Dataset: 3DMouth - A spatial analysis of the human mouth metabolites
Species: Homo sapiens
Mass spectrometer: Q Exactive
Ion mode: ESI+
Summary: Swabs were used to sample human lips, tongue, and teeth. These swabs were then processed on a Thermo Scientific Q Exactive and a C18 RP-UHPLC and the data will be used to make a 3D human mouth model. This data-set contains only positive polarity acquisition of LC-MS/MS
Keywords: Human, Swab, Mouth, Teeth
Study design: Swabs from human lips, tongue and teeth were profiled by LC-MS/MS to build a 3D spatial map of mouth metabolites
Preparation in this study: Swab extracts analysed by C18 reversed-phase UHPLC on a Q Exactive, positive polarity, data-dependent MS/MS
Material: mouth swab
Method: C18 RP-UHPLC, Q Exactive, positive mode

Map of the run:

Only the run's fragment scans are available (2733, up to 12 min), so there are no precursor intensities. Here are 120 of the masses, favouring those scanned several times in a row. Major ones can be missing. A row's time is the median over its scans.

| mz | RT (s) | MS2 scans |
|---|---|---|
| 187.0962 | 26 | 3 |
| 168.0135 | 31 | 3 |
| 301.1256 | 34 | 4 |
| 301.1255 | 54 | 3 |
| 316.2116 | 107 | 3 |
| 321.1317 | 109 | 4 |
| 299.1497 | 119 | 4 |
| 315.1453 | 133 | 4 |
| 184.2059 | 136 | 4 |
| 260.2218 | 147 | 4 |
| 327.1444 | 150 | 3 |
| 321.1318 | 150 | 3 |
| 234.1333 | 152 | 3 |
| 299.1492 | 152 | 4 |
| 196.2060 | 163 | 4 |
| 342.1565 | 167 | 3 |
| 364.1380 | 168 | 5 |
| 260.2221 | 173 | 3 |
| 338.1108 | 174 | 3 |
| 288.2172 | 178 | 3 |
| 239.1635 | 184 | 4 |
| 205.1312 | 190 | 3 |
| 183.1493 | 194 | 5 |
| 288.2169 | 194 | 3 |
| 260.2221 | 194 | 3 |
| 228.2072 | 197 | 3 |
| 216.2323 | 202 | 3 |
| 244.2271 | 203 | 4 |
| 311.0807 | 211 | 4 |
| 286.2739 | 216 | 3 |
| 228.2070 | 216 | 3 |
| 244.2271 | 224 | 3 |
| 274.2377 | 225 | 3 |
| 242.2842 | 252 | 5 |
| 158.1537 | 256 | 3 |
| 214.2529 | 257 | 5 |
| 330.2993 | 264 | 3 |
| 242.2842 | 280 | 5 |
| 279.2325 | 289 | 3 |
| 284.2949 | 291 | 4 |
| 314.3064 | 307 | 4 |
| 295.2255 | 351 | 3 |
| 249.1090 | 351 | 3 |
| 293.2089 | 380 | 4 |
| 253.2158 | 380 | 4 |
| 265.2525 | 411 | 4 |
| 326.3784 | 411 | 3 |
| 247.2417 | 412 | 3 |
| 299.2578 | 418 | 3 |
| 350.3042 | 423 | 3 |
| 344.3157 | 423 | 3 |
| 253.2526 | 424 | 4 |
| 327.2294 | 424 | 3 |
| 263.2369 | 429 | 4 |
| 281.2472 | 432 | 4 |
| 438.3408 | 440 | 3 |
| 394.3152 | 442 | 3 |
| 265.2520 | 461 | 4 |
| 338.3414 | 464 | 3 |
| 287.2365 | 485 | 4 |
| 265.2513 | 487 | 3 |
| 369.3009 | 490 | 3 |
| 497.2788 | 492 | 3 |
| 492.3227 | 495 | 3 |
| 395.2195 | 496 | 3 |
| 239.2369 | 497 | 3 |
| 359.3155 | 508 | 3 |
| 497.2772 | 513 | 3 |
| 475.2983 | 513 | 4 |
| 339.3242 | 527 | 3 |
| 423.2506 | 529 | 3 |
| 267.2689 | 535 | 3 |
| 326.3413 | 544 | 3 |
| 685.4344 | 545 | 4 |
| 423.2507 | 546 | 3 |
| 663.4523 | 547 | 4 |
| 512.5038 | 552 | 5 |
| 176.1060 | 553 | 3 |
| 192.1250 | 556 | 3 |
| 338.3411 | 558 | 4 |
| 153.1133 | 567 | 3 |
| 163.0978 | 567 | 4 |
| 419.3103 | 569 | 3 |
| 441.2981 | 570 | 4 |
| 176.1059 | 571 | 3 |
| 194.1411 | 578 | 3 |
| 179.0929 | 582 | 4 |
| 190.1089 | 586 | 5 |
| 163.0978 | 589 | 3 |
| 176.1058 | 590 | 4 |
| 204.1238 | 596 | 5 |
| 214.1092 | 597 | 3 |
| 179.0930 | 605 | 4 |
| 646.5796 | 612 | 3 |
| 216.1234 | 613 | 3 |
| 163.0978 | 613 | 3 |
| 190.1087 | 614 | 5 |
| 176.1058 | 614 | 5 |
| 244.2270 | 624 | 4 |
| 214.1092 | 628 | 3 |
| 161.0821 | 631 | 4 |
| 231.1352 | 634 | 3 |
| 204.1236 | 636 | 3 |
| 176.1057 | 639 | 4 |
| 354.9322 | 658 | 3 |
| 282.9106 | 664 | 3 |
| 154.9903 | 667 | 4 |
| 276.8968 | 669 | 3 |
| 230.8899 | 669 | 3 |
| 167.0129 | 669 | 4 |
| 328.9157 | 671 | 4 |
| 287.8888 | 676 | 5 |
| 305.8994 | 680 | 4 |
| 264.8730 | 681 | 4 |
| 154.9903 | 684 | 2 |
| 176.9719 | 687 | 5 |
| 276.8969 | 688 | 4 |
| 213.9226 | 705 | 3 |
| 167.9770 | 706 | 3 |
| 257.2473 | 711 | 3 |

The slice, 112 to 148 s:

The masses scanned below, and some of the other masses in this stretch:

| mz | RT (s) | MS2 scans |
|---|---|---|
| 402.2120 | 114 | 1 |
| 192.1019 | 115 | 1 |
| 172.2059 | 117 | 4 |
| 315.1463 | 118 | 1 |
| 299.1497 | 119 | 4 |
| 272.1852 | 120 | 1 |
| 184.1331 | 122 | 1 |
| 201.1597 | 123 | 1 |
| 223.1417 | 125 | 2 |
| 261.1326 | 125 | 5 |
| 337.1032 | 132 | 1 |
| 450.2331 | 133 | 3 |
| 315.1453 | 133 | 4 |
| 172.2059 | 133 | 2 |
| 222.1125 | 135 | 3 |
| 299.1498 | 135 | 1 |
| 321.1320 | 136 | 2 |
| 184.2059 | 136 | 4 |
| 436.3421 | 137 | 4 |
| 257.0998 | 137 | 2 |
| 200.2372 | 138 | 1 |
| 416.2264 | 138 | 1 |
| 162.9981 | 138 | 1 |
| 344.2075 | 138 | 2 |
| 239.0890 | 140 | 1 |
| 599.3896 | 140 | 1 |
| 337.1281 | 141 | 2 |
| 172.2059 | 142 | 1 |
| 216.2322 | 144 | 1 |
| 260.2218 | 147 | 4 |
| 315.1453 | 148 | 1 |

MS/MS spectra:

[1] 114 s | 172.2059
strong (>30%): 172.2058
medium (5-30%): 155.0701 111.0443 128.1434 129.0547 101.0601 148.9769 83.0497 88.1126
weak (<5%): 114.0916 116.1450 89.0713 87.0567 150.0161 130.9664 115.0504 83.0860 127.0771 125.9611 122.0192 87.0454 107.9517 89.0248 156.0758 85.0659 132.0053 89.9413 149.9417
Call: Tentative composition C11H26N+. This scan alone may not settle the call.

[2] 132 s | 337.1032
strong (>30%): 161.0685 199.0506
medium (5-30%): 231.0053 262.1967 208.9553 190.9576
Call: Ranked ion formulas (unconfirmed): C15H17N2O7+, score 0.36.

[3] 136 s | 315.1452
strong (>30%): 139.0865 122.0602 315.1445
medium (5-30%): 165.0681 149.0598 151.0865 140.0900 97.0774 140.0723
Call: Ranked ion formulas (unconfirmed): C16H19N4O3+, score 0.60. If right, neutral C16H18N4O3, [M+H]+. If C16H19N4O3+: fragments: 151.0865 C8H11N2O+, 149.0598 C9H9O2+, 140.0723 C7H10NO2+, 139.0865 C7H11N2O+, 122.0602 C7H8NO+, 97.0774 C5H9N2+.

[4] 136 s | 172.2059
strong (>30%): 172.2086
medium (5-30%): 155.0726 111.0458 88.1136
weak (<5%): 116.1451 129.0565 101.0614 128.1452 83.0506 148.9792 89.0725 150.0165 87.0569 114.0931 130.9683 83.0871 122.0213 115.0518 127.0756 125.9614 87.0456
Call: Fragments with one fitting formula: 128.1452 C8H18N+, 116.1451 C7H18N+, 88.1136 C5H14N+.

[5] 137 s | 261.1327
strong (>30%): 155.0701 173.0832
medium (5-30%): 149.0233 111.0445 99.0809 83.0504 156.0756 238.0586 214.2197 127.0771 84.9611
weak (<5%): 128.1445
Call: Reads as magnesium adduct ion (MgC12H19N3O2+). Confidence 0.65.

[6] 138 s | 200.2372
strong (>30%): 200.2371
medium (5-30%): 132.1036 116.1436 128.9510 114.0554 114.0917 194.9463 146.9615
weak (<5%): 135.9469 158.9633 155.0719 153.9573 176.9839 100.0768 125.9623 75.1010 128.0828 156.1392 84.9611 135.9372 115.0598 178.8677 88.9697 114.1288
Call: The ion is C13H30N+. This scan alone may not settle the call.

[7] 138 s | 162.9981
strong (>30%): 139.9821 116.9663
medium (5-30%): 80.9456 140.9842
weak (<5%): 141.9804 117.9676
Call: Likely inorganic or metal-containing ion. Confidence 0.80.

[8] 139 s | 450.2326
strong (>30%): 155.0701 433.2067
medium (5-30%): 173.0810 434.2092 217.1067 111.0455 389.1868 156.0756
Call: [M+NH4]+ of C20H32O10, probably 1,4,7,14,17,20-hexaoxacyclohexacosane-8,13,21,26-tetrone, O=C1CCCCC(=O)OCCOCCOC(=O)CCCCC(=O)OCCOCCO1. Confidence 0.74. Likely class: Carboxylic acids and derivatives.
Peak formulas, by exact mass:
111.0455 C6H7O2+
155.0701 C8H11O3+
173.0810 C8H13O4+
217.1067 C10H17O5+
433.2067 C20H33O10+
Possible structures for C20H32O10 [M+NH4]+ (probability):
1,4,7,14,17,20-hexaoxacyclohexacosane-8,13,21,26-tetrone, O=C1CCCCC(=O)OCCOCCOC(=O)CCCCC(=O)OCCOCCO1 74%
other 26%

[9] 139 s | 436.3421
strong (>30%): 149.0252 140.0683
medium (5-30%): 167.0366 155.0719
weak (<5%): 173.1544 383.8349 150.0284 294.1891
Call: Tentative composition C26H46NO4+. Confidence 0.72.
Peak formulas, by exact mass:
149.0252 C8H5O3+
155.0719 C8H11O3+
173.1544 C10H21O2+

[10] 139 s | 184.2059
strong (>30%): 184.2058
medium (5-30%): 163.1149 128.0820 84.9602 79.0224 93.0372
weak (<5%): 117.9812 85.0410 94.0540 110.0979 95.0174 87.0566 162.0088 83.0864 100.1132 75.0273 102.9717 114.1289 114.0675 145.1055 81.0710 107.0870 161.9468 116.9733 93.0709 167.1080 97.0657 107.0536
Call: Fragments with one fitting formula: 114.1289 C7H16N+, 100.1132 C6H14N+, 83.0864 C6H11+.

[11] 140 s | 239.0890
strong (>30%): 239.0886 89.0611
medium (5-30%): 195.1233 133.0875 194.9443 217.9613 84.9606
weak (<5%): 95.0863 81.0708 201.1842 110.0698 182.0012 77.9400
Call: Tentatively Lactone G (AA-DEG), O=C1CCCCC(=O)OCCOCCO1 (C10H16O5, [M+Na]+). Another ion of the same compound would help confirm this. Confidence 0.58.
Peak formulas, by exact mass:
81.0708 C6H9+
89.0611 C4H9O2+
95.0863 C7H11+
133.0875 C6H13O3+
239.0886 C10H16NaO5+ precursor

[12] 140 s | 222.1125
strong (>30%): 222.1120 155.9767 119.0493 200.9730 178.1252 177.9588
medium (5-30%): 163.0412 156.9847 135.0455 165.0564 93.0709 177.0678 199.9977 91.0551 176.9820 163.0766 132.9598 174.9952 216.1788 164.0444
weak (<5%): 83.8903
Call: The ion is C12H16NO3+.

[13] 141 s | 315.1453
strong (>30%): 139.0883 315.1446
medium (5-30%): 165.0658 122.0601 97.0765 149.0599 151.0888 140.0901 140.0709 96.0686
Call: Fragments with one fitting formula: 139.0883 C7H11N2O+, 97.0765 C5H9N2+.

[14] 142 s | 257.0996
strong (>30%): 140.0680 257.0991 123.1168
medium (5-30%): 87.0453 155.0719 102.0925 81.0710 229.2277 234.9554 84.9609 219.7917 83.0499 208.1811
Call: The ion is C10H18NaO6+. Another ion of the same compound would help confirm this.

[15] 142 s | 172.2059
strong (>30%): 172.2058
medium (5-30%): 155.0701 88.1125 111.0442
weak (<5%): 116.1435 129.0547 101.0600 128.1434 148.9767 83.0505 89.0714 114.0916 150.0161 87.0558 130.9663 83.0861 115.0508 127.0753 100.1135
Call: Tentative composition C11H26N+. This scan alone may not settle the call.

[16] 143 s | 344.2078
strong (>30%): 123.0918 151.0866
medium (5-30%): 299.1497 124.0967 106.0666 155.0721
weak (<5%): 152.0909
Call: Mass differences fit C2H7N to 299.1497. Fragments with one fitting formula: 106.0666 C7H8N+.

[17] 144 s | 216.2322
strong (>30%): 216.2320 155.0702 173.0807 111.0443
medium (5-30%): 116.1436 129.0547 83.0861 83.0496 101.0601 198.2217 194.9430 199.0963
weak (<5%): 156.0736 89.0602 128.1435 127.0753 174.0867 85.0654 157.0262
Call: Mass differences fit H2O to 198.2217. Fragments with one fitting formula: 128.1435 C8H18N+, 116.1436 C7H18N+.

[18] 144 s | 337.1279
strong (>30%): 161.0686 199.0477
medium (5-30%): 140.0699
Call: Tentative composition C16H18N4NaO3+. Confidence 0.52.
Peak formulas, by exact mass:
199.0477 C9H8N2NaO2+

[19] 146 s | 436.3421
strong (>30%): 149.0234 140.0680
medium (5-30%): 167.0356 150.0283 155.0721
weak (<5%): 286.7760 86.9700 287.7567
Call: Tentative composition C26H46NO4+. Confidence 0.72. Likely class: Benzene and substituted derivatives.
Peak formulas, by exact mass:
149.0234 C8H5O3+
155.0721 C8H11O3+
167.0356 C8H7O4+

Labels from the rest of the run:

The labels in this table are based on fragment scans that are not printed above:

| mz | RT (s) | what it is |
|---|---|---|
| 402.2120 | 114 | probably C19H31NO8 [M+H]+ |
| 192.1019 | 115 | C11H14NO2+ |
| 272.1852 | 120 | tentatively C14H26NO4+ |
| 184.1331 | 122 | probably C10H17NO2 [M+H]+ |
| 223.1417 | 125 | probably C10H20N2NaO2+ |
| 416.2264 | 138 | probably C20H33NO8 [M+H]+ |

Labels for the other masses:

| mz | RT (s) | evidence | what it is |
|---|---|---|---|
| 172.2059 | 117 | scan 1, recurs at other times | tentatively C11H26N+ (perhaps background, or a peak's tail) |
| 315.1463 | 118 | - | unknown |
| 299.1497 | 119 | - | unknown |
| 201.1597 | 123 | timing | probably [M+NH4]+ of the molecule that gives 184.1331 (C10H17NO2) |
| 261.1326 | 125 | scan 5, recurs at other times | probably a magnesium adduct ion (perhaps background, or a peak's tail) |
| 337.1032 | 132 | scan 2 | unknown |
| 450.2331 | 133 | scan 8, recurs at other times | likely 1,4,7,14,17,20-hexaoxacyclohexacosane-8,13,21,26-tetrone, C20H32O10 [M+NH4]+, usually a lab contaminant (perhaps background, or a peak's tail) |
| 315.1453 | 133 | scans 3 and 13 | unknown |
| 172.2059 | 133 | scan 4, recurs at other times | unknown (perhaps background, or a peak's tail) |
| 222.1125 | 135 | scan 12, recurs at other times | probably C12H16NO3+ (perhaps background, or a peak's tail) |
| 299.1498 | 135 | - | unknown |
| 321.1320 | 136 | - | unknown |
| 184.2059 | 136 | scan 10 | unknown |
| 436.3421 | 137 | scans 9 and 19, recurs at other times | tentatively C26H46NO4+ (perhaps background, or a peak's tail) |
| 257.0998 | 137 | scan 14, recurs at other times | probably C10H18NaO6+ (perhaps background, or a peak's tail) |
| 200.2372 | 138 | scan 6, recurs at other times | probably C13H30N+ (perhaps background, or a peak's tail) |
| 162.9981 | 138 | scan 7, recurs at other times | probably an inorganic or metal-containing ion (perhaps background, or a peak's tail) |
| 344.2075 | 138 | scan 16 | unknown |
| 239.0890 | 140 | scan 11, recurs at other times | tentatively Lactone G (AA-DEG), C10H16O5 [M+Na]+, usually a lab contaminant (perhaps background, or a peak's tail) |
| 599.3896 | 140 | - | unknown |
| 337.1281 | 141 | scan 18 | tentatively C16H18N4NaO3+ |
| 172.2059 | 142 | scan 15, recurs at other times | tentatively C11H26N+ (perhaps background, or a peak's tail) |
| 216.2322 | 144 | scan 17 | unknown |
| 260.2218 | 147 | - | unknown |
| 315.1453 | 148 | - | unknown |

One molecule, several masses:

- At 122 s, 2 masses probably come from one molecule, C10H17NO2: 184.1331 [M+H]+ and 201.1597 [M+NH4]+.